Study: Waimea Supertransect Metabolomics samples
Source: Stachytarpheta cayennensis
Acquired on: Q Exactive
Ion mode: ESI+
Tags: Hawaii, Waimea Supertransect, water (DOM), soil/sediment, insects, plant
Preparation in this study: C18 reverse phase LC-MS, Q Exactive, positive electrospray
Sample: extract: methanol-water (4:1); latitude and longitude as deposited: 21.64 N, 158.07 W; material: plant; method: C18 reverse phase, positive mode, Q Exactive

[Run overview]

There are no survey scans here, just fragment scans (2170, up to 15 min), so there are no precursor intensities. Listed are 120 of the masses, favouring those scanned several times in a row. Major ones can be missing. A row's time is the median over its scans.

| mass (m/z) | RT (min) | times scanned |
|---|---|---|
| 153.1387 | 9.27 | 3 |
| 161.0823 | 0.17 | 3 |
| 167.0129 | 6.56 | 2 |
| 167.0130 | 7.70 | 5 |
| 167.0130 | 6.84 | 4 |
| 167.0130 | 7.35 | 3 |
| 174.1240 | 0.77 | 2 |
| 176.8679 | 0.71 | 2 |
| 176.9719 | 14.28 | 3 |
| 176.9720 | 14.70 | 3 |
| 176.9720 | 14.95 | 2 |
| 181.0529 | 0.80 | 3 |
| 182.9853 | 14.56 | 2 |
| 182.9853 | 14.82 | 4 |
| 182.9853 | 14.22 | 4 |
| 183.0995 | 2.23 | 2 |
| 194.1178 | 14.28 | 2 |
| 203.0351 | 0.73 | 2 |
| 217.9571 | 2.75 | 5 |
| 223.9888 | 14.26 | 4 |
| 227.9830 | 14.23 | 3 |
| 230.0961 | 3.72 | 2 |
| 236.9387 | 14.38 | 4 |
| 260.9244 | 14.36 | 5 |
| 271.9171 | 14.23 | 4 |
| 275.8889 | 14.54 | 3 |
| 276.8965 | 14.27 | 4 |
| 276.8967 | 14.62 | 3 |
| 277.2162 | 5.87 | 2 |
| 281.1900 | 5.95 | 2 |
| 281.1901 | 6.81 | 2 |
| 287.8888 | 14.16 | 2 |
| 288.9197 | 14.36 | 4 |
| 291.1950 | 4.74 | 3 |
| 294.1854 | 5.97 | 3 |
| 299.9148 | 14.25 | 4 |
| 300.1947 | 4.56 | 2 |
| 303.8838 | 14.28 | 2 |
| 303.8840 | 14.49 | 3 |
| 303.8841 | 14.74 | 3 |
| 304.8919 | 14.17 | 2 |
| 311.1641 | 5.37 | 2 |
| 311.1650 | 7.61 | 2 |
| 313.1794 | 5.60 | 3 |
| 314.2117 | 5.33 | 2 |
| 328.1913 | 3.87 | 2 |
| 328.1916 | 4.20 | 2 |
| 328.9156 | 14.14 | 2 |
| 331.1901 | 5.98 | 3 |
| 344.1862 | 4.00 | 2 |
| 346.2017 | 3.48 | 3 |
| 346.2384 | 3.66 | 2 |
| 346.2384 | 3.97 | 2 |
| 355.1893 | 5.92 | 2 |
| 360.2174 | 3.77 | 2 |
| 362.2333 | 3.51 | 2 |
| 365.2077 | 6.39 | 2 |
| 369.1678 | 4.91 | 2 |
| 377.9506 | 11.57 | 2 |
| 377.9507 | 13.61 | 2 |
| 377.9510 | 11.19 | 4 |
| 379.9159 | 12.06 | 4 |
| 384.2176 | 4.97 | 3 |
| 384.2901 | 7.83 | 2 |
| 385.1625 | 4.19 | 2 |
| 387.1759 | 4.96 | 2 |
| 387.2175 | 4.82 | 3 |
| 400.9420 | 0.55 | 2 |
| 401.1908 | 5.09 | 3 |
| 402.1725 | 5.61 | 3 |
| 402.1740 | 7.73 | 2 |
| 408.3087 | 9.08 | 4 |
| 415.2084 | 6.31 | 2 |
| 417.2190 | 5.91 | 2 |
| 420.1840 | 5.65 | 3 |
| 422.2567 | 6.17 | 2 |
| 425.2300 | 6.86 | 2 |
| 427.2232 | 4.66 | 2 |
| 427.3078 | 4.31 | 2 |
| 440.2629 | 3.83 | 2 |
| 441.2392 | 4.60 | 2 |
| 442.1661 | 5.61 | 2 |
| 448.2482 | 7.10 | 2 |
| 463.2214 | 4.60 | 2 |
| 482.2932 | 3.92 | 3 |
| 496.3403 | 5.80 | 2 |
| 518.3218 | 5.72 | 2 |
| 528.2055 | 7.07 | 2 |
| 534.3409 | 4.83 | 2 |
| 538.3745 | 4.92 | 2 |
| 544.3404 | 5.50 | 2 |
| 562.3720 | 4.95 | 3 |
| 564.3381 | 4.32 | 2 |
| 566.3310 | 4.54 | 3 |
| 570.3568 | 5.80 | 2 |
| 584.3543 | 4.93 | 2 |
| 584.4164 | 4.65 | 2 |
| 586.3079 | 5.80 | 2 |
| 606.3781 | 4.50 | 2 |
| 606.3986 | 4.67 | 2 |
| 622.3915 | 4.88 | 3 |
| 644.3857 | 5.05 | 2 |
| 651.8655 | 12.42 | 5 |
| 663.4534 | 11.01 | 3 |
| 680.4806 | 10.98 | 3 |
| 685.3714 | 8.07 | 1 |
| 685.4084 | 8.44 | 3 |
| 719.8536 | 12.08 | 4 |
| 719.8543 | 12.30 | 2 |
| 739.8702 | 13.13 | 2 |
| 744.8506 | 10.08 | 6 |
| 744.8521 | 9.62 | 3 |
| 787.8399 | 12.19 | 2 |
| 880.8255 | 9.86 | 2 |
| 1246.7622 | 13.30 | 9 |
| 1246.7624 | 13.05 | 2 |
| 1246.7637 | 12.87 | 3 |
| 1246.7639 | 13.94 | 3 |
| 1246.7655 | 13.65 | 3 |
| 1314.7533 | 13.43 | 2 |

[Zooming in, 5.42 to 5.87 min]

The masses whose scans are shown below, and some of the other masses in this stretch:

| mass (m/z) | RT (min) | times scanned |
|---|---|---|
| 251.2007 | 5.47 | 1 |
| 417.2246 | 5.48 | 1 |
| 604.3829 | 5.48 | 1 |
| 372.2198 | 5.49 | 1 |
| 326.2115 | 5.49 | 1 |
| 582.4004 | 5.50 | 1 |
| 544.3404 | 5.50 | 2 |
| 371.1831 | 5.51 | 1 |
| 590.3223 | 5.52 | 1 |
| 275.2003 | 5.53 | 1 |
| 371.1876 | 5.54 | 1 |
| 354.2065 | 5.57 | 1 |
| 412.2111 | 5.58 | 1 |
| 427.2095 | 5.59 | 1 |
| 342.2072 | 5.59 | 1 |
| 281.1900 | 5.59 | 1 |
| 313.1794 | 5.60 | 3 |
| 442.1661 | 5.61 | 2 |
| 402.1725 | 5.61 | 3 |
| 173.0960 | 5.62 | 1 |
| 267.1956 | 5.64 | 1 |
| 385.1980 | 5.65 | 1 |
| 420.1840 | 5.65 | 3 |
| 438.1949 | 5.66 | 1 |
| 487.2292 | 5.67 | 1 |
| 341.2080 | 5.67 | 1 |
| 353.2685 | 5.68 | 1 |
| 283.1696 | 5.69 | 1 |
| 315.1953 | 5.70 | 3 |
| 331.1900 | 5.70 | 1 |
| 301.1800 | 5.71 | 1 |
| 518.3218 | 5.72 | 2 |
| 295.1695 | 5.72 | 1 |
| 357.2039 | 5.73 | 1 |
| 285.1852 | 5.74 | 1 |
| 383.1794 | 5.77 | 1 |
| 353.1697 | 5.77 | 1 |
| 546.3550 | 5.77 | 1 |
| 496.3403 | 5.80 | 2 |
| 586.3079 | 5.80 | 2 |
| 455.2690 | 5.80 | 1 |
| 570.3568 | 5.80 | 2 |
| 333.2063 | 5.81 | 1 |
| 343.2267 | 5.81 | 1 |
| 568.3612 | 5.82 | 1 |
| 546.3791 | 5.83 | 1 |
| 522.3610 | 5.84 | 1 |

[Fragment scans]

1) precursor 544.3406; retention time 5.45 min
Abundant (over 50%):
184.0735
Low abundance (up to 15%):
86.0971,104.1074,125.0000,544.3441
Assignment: Lipid: LPC 20:4 (C28H50NO7P, [M+H]+). Double-bond position and branching are not determined.
Annotated peaks:
- 544.3441: precursor
- 184.0735: C5H15NO4P+
- 125.0000: C2H6O4P+
- 104.1074: C5H14NO+
- 86.0971: C5H12N+

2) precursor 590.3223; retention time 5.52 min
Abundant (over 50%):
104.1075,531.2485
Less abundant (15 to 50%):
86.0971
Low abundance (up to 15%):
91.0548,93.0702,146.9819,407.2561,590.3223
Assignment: Tentatively the lipid LPC 22:6 (C30H50NO7P, [M+Na]+). (p = 0.69).
Annotated peaks:
- 590.3223: precursor
- 531.2485: C27H41NaO7P+
- 146.9819: C2H5NaO4P+
- 104.1075: C5H14NO+
- 86.0971: C5H12N+

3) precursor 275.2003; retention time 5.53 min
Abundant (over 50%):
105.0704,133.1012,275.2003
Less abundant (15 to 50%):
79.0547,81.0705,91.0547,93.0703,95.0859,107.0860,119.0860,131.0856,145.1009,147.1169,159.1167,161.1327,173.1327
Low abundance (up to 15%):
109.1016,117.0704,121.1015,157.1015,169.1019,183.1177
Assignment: The ion is C18H27O2+. (p = 1.00). Likely class: Fatty Acyls.
Annotated peaks:
- 275.2003: precursor
- 173.1327: C13H17+
- 161.1327: C12H17+
- 159.1167: C12H15+
- 157.1015: C12H13+
- 147.1169: C11H15+
- 145.1009: C11H13+
- 133.1012: C10H13+
- 131.0856: C10H11+
- 121.1015: C9H13+
- 119.0860: C9H11+
- 117.0704: C9H9+
- 109.1016: C8H13+
- 107.0860: C8H11+
- 105.0704: C8H9+
- 95.0859: C7H11+
- 93.0703: C7H9+
- 91.0547: C7H7+
- 81.0705: C6H9+
- 79.0547: C6H7+

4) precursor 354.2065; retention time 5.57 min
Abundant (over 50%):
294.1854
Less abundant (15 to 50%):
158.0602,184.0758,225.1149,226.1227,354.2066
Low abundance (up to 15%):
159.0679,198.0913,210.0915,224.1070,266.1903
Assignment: The ion is C22H28NO3+. (p = 1.00).
Annotated peaks:
- 354.2066: precursor
- 294.1854: C20H24NO+
- 266.1903: C19H24N+
- 226.1227: C15H16NO+
- 225.1149: C15H15NO+•
- 224.1070: C15H14NO+
- 210.0915: C14H12NO+
- 184.0758: C12H10NO+
- 158.0602: C10H8NO+

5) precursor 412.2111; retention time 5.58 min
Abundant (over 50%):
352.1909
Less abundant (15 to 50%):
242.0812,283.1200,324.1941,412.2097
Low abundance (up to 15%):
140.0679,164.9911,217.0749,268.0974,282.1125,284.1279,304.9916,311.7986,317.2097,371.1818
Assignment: Neutral losses: C2H4O2 to 352.1909. Tentative formulas, best first: C24H30NO5+, score 0.58. Assuming C24H30NO5+: assigned product ions: 352.1909 C22H26NO3+, 284.1279 C17H18NO3+, 282.1125 C17H16NO3+, 242.0812 C14H12NO3+.

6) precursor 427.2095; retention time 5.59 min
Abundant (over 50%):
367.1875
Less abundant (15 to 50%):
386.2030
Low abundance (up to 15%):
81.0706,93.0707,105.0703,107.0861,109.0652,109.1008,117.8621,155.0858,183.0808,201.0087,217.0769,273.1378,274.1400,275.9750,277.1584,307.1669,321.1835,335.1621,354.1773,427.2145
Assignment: Ion C23H32NaO6+, likely [M+Na]+ of C23H32O6; structure open. (p = 0.93).
Annotated peaks:
- 427.2145: precursor
- 367.1875: C21H28NaO4+
- 335.1621: C20H24NaO3+
- 93.0707: C7H9+
Possible structures for C23H32O6 [M+Na]+ (probability):
- Heptemerone C, COC1C(=O)C2(O)c3occ4c3C(C)(CCC4OC(C)=O)CCC2(C)C1C(C)C, p=0.07
- 16-Acetoxy-7alpha-methoxyroyleanone, COC1CC2C(C)(C)CCCC2(C)C2=C1C(O)=C(C(C)COC(C)=O)C(=O)C2=O, p=0.03
- something else, p=0.90

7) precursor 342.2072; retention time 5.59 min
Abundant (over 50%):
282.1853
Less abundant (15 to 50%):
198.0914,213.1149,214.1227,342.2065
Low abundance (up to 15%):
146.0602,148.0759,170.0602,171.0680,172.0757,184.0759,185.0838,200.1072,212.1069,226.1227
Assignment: The ion is C21H28NO3+. (p = 0.99).
Annotated peaks:
- 342.2065: precursor
- 282.1853: C19H24NO+
- 226.1227: C15H16NO+
- 214.1227: C14H16NO+
- 213.1149: C14H15NO+•
- 212.1069: C14H14NO+
- 200.1072: C13H14NO+
- 198.0914: C13H12NO+
- 146.0602: C9H8NO+

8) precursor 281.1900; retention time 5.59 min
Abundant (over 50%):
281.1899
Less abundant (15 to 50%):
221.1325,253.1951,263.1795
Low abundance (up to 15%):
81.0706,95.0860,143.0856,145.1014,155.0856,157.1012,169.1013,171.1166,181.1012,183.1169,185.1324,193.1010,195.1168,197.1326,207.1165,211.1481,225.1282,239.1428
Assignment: The ion is C20H25O+. (p = 0.94).
Annotated peaks:
- 281.1899: precursor
- 263.1795: C20H23+
- 253.1951: C19H25+
- 239.1428: C17H19O+
- 225.1282: C16H17O+
- 221.1325: C17H17+
- 211.1481: C16H19+
- 207.1165: C16H15+
- 197.1326: C15H17+
- 195.1168: C15H15+
- 193.1010: C15H13+
- 185.1324: C14H17+
- 183.1169: C14H15+
- 181.1012: C14H13+
- 171.1166: C13H15+
- 169.1013: C13H13+
- 157.1012: C12H13+
- 155.0856: C12H11+
- 145.1014: C11H13+
- 143.0856: C11H11+
- 95.0860: C7H11+
- 81.0706: C6H9+

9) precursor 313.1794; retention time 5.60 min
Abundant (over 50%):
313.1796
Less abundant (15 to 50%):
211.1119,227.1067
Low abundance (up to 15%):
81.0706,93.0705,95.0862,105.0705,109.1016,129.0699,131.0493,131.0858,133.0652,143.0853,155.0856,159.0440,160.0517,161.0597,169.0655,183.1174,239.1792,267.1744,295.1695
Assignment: The ion is C20H25O3+. (p = 0.99).
Annotated peaks:
- 313.1796: precursor
- 295.1695: C20H23O2+
- 267.1744: C19H23O+
- 239.1792: C18H23+
- 227.1067: C15H15O2+
- 211.1119: C15H15O+
- 183.1174: C14H15+
- 169.0655: C12H9O+
- 161.0597: C10H9O2+
- 160.0517: C10H8O2+•
- 159.0440: C10H7O2+
- 155.0856: C12H11+
- 143.0853: C11H11+
- 133.0652: C9H9O+
- 131.0858: C10H11+
- 131.0493: C9H7O+
- 129.0699: C10H9+
- 109.1016: C8H13+
- 105.0705: C8H9+
- 95.0862: C7H11+
- 93.0705: C7H9+
- 81.0706: C6H9+

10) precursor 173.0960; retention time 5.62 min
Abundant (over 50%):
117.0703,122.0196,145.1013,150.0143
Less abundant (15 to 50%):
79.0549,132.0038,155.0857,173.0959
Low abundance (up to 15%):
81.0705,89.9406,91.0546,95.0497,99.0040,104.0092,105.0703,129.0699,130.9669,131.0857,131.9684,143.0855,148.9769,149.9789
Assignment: The ion is C12H13O+. (p = 0.98).
Annotated peaks:
- 173.0959: precursor
- 155.0857: C12H11+
- 145.1013: C11H13+
- 131.0857: C10H11+
- 129.0699: C10H9+
- 117.0703: C9H9+
- 105.0703: C8H9+
- 91.0546: C7H7+
- 81.0705: C6H9+
- 79.0549: C6H7+

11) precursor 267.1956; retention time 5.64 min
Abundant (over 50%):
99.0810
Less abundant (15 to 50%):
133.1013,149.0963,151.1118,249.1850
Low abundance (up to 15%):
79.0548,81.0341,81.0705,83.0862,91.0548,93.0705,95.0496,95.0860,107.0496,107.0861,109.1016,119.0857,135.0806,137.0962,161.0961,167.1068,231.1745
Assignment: The ion is C16H27O3+. (p = 0.99).
Annotated peaks:
- 249.1850: C16H25O2+
- 231.1745: C16H23O+
- 167.1068: C10H15O2+
- 151.1118: C10H15O+
- 149.0963: C10H13O+
- 137.0962: C9H13O+
- 135.0806: C9H11O+
- 133.1013: C10H13+
- 107.0496: C7H7O+
- 99.0810: C6H11O+
- 95.0860: C7H11+
- 93.0705: C7H9+
- 91.0548: C7H7+
- 83.0862: C6H11+
- 81.0705: C6H9+
- 81.0341: C5H5O+

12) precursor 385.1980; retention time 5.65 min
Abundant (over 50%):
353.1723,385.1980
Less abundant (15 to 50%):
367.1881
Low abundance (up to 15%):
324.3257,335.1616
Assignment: Best ion formula, uncertain: C21H30NaO5+. This scan alone may not settle the call. (p = 0.73).
Annotated peaks:
- 385.1980: precursor
- 367.1881: C21H28NaO4+
- 353.1723: C20H26NaO4+

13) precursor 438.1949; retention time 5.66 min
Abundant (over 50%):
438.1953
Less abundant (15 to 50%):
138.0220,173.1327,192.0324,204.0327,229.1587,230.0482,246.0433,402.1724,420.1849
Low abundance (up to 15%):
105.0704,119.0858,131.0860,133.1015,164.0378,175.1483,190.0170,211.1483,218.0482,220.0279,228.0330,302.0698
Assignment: Neutral losses: H2O to 420.1849. Tentative formulas, best first: C22H32NO6S+, score 0.61; C25H29ClN3O2+, score 0.28; C24H29N3O3P+, score 0.08. If right, neutral C22H31NO6S, [M+H]+. Assuming C22H32NO6S+: assigned product ions: 420.1849 C22H30NO5S+, 302.0698 C12H16NO6S+, 246.0433 C9H12NO5S+, 230.0482 C9H12NO4S+, 229.1587 C16H21O+, 228.0330 C9H10NO4S+, 220.0279 C7H10NO5S+, 218.0482 C8H12NO4S+, 211.1483 C16H19+, 204.0327 C7H10NO4S+, 192.0324 C6H10NO4S+, 190.0170 C6H8NO4S+, 175.1483 C13H19+, 173.1327 C13H17+, 164.0378 C5H10NO3S+, 138.0220 C3H8NO3S+, 133.1015 C10H13+, 131.0860 C10H11+, 119.0858 C9H11+, 105.0704 C8H9+.

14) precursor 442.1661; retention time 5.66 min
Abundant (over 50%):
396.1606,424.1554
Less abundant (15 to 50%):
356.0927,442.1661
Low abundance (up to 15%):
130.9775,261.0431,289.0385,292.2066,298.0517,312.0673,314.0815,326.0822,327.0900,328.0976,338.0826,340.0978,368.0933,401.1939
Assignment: Neutral losses: H2O to 424.1554, CH2O2 to 396.1606. Tentative formulas, best first: C27H24NO5+, score 0.84. Assuming C27H24NO5+: assigned product ions: 424.1554 C27H22NO4+, 396.1606 C26H22NO3+, 368.0933 C23H14NO4+, 356.0927 C22H14NO4+, 340.0978 C22H14NO3+, 328.0976 C21H14NO3+.

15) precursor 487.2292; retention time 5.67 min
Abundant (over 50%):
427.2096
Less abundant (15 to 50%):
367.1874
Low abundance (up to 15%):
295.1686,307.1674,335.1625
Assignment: Neutral losses: C2H4O2 to 427.2096. Tentative formulas, best first: C22H35N2O10+, score 0.47.

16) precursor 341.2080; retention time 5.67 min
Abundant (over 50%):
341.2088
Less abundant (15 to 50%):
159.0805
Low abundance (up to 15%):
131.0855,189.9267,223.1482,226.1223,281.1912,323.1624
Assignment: Best ion formula, uncertain: C20H30NaO3+. This ion alone may not settle the call. (p = 0.62).
Annotated peaks:
- 341.2088: precursor
- 281.1912: C20H25O+
- 223.1482: C17H19+
- 159.0805: C11H11O+
- 131.0855: C10H11+

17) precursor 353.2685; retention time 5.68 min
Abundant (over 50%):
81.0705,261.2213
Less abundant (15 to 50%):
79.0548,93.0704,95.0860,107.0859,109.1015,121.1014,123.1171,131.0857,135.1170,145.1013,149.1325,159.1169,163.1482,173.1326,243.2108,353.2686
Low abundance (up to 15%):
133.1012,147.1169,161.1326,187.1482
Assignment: The ion is C21H37O4+. (p = 1.00). Likely class: Fatty Acyls.
Annotated peaks:
- 353.2686: precursor
- 261.2213: C18H29O+
- 243.2108: C18H27+
- 187.1482: C14H19+
- 173.1326: C13H17+
- 163.1482: C12H19+
- 161.1326: C12H17+
- 159.1169: C12H15+
- 149.1325: C11H17+
- 147.1169: C11H15+
- 145.1013: C11H13+
- 135.1170: C10H15+
- 133.1012: C10H13+
- 131.0857: C10H11+
- 123.1171: C9H15+
- 121.1014: C9H13+
- 109.1015: C8H13+
- 107.0859: C8H11+
- 95.0860: C7H11+
- 93.0704: C7H9+
- 81.0705: C6H9+
- 79.0548: C6H7+

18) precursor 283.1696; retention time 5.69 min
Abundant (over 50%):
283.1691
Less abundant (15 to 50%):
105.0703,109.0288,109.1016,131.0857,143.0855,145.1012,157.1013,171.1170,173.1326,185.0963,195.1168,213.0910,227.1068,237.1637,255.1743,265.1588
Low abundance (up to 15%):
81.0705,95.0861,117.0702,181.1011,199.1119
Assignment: The ion is C19H23O2+. (p = 0.99).
Annotated peaks:
- 283.1691: precursor
- 265.1588: C19H21O+
- 255.1743: C18H23O+
- 237.1637: C18H21+
- 227.1068: C15H15O2+
- 213.0910: C14H13O2+
- 199.1119: C14H15O+
- 195.1168: C15H15+
- 185.0963: C13H13O+
- 181.1011: C14H13+
- 173.1326: C13H17+
- 171.1170: C13H15+
- 157.1013: C12H13+
- 145.1012: C11H13+
- 143.0855: C11H11+
- 131.0857: C10H11+
- 117.0702: C9H9+
- 109.1016: C8H13+
- 109.0288: C6H5O2+
- 105.0703: C8H9+
- 95.0861: C7H11+
- 81.0705: C6H9+

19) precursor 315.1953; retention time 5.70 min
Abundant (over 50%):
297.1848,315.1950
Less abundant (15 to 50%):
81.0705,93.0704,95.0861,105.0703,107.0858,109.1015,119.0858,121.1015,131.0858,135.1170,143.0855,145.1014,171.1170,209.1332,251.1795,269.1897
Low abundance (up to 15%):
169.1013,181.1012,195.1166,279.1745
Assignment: The ion is C20H27O3+. (p = 1.00).
Annotated peaks:
- 315.1950: precursor
- 297.1848: C20H25O2+
- 279.1745: C20H23O+
- 269.1897: C19H25O+
- 251.1795: C19H23+
- 209.1332: C16H17+
- 195.1166: C15H15+
- 181.1012: C14H13+
- 171.1170: C13H15+
- 169.1013: C13H13+
- 145.1014: C11H13+
- 143.0855: C11H11+
- 135.1170: C10H15+
- 131.0858: C10H11+
- 121.1015: C9H13+
- 119.0858: C9H11+
- 109.1015: C8H13+
- 107.0858: C8H11+
- 105.0703: C8H9+
- 95.0861: C7H11+
- 93.0704: C7H9+
- 81.0705: C6H9+

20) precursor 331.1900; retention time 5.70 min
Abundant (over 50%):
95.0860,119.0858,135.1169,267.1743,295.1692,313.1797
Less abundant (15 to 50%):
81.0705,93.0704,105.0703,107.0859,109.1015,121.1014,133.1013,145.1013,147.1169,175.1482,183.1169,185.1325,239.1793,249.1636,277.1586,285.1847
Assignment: The ion is C20H27O4+. (p = 1.00).
Annotated peaks:
- 313.1797: C20H25O3+
- 295.1692: C20H23O2+
- 285.1847: C19H25O2+
- 277.1586: C20H21O+
- 267.1743: C19H23O+
- 249.1636: C19H21+
- 239.1793: C18H23+
- 185.1325: C14H17+
- 183.1169: C14H15+
- 175.1482: C13H19+
- 147.1169: C11H15+
- 145.1013: C11H13+
- 135.1169: C10H15+
- 133.1013: C10H13+
- 121.1014: C9H13+
- 119.0858: C9H11+
- 109.1015: C8H13+
- 107.0859: C8H11+
- 105.0703: C8H9+
- 95.0860: C7H11+
- 93.0704: C7H9+
- 81.0705: C6H9+

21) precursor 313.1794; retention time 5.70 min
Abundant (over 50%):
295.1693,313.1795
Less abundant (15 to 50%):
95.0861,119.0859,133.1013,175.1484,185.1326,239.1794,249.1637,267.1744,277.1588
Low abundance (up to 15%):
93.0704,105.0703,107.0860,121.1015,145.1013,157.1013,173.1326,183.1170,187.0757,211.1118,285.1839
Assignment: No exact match. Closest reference: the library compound, CC1(C(=O)O)CCCC2(C)C1CCC13CC(CCC21)C1(CO)OC31 ([M+H-H2O]+ 317.2111), shifted by -4.0313 (-H4). (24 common, 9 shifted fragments) That gives C20H25O3+. The link is tentative.
Annotated peaks:
- 313.1795: precursor
- 295.1693: C20H23O2+
- 277.1588: C20H21O+
- 267.1744: C19H23O+
- 249.1637: C19H21+
- 239.1794: C18H23+
- 185.1326: C14H17+
- 183.1170: C14H15+
- 173.1326: C13H17+
- 157.1013: C12H13+
- 145.1013: C11H13+
- 133.1013: C10H13+
- 121.1015: C9H13+
- 119.0859: C9H11+
- 107.0860: C8H11+
- 105.0703: C8H9+
- 95.0861: C7H11+
- 93.0704: C7H9+

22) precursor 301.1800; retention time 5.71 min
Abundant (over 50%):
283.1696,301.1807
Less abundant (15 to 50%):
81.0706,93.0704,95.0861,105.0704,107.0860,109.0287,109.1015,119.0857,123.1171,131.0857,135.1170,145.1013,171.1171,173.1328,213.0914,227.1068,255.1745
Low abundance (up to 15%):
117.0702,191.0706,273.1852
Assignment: The ion is C19H25O3+. (p = 1.00).
Annotated peaks:
- 301.1807: precursor
- 283.1696: C19H23O2+
- 273.1852: C18H25O2+
- 255.1745: C18H23O+
- 227.1068: C15H15O2+
- 213.0914: C14H13O2+
- 191.0706: C11H11O3+
- 173.1328: C13H17+
- 171.1171: C13H15+
- 145.1013: C11H13+
- 135.1170: C10H15+
- 131.0857: C10H11+
- 123.1171: C9H15+
- 119.0857: C9H11+
- 117.0702: C9H9+
- 109.1015: C8H13+
- 109.0287: C6H5O2+
- 107.0860: C8H11+
- 105.0704: C8H9+
- 95.0861: C7H11+
- 93.0704: C7H9+
- 81.0706: C6H9+

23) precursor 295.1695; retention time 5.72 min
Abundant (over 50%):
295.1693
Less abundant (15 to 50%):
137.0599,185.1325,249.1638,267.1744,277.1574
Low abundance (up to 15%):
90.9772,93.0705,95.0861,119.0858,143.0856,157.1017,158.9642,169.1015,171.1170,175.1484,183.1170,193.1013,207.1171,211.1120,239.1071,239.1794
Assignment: The ion is C20H23O2+. (p = 1.00).
Annotated peaks:
- 295.1693: precursor
- 267.1744: C19H23O+
- 249.1638: C19H21+
- 239.1794: C18H23+
- 239.1071: C16H15O2+
- 211.1120: C15H15O+
- 207.1171: C16H15+
- 193.1013: C15H13+
- 185.1325: C14H17+
- 183.1170: C14H15+
- 175.1484: C13H19+
- 171.1170: C13H15+
- 169.1015: C13H13+
- 157.1017: C12H13+
- 143.0856: C11H11+
- 137.0599: C8H9O2+
- 119.0858: C9H11+
- 95.0861: C7H11+
- 93.0705: C7H9+

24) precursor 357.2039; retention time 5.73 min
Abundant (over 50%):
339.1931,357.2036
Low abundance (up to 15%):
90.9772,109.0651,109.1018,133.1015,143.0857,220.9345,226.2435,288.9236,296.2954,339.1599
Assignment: Best ion formula, uncertain: C20H30NaO4+. (p = 0.58).
Annotated peaks:
- 357.2036: precursor
- 339.1931: C20H28NaO3+

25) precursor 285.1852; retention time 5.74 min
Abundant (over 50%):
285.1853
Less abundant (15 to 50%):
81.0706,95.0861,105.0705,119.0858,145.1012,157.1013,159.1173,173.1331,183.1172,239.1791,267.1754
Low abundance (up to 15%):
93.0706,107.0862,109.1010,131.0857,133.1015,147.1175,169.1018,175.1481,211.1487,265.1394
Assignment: The ion is C19H25O2+. (p = 1.00).
Annotated peaks:
- 285.1853: precursor
- 267.1754: C19H23O+
- 239.1791: C18H23+
- 211.1487: C16H19+
- 183.1172: C14H15+
- 175.1481: C13H19+
- 173.1331: C13H17+
- 169.1018: C13H13+
- 159.1173: C12H15+
- 157.1013: C12H13+
- 147.1175: C11H15+
- 145.1012: C11H13+
- 133.1015: C10H13+
- 131.0857: C10H11+
- 119.0858: C9H11+
- 109.1010: C8H13+
- 107.0862: C8H11+
- 105.0705: C8H9+
- 95.0861: C7H11+
- 93.0706: C7H9+
- 81.0706: C6H9+

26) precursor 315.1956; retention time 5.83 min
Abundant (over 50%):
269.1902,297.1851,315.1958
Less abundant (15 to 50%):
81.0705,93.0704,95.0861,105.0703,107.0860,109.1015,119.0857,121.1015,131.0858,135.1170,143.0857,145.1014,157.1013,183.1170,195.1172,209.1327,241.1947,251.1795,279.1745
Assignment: The ion is C20H27O3+. (p = 1.00). Likely class: Prenol lipids.
Annotated peaks:
- 315.1958: precursor
- 297.1851: C20H25O2+
- 279.1745: C20H23O+
- 269.1902: C19H25O+
- 251.1795: C19H23+
- 241.1947: C18H25+
- 209.1327: C16H17+
- 195.1172: C15H15+
- 183.1170: C14H15+
- 157.1013: C12H13+
- 145.1014: C11H13+
- 143.0857: C11H11+
- 135.1170: C10H15+
- 131.0858: C10H11+
- 121.1015: C9H13+
- 119.0857: C9H11+
- 109.1015: C8H13+
- 107.0860: C8H11+
- 105.0703: C8H9+
- 95.0861: C7H11+
- 93.0704: C7H9+
- 81.0705: C6H9+

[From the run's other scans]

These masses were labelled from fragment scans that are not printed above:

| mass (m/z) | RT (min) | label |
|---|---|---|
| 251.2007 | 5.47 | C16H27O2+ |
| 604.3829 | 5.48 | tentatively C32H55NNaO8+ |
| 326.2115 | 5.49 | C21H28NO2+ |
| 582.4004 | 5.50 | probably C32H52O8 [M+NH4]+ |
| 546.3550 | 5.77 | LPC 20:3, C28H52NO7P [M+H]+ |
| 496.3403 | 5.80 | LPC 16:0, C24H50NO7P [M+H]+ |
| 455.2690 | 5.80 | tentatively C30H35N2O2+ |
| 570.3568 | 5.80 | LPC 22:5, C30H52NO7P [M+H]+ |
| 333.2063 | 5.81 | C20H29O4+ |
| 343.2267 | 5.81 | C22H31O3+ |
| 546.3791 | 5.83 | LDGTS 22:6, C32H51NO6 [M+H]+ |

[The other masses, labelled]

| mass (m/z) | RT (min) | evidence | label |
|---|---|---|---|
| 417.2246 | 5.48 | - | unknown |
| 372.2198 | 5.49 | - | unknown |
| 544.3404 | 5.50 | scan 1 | LPC 20:4, C28H50NO7P [M+H]+ |
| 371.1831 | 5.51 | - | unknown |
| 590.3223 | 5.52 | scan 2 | tentatively LPC 22:6, C30H50NO7P [M+Na]+ |
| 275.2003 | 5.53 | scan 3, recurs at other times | C18H27O2+ (perhaps background, or a peak's tail) |
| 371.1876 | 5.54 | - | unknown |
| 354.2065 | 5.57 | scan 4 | C22H28NO3+ |
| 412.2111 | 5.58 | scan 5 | unknown |
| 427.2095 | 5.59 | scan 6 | probably C23H32O6 [M+Na]+ |
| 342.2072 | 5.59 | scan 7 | C21H28NO3+ |
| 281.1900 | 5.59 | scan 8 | C20H25O+ |
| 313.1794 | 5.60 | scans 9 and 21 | C20H25O3+ |
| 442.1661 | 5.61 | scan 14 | unknown |
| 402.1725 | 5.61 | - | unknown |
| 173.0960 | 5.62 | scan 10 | C12H13O+ |
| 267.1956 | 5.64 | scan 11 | C16H27O3+ |
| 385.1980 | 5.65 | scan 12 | tentatively C21H30NaO5+ |
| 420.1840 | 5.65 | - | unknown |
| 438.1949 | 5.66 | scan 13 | unknown |
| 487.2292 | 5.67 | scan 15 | unknown |
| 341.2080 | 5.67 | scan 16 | tentatively C20H30NaO3+ |
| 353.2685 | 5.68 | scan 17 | C21H37O4+ |
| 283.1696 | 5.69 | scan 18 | C19H23O2+ |
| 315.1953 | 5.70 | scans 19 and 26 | C20H27O3+ |
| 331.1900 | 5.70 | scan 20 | C20H27O4+ |
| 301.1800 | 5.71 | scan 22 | C19H25O3+ |
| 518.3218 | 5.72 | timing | probably [M+Na]+ of the molecule that gives 496.3403 (LPC 16:0) |
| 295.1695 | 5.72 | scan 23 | C20H23O2+ |
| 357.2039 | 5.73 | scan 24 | tentatively C20H30NaO4+ |
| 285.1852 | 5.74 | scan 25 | C19H25O2+ |
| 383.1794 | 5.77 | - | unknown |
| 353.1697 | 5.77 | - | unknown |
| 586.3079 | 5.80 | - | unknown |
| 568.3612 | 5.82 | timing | probably [M+Na]+ of the molecule that gives 546.3791 (LDGTS 22:6) |
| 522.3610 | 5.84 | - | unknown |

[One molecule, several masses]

- At 5.80 min, 2 masses probably come from one molecule, LPC 16:0 (C24H50NO7P): 496.3403 [M+H]+ and 518.3218 [M+Na]+.
- At 5.83 min, 2 masses probably come from one molecule, LDGTS 22:6 (C32H51NO6): 546.3791 [M+H]+ and 568.3612 [M+Na]+.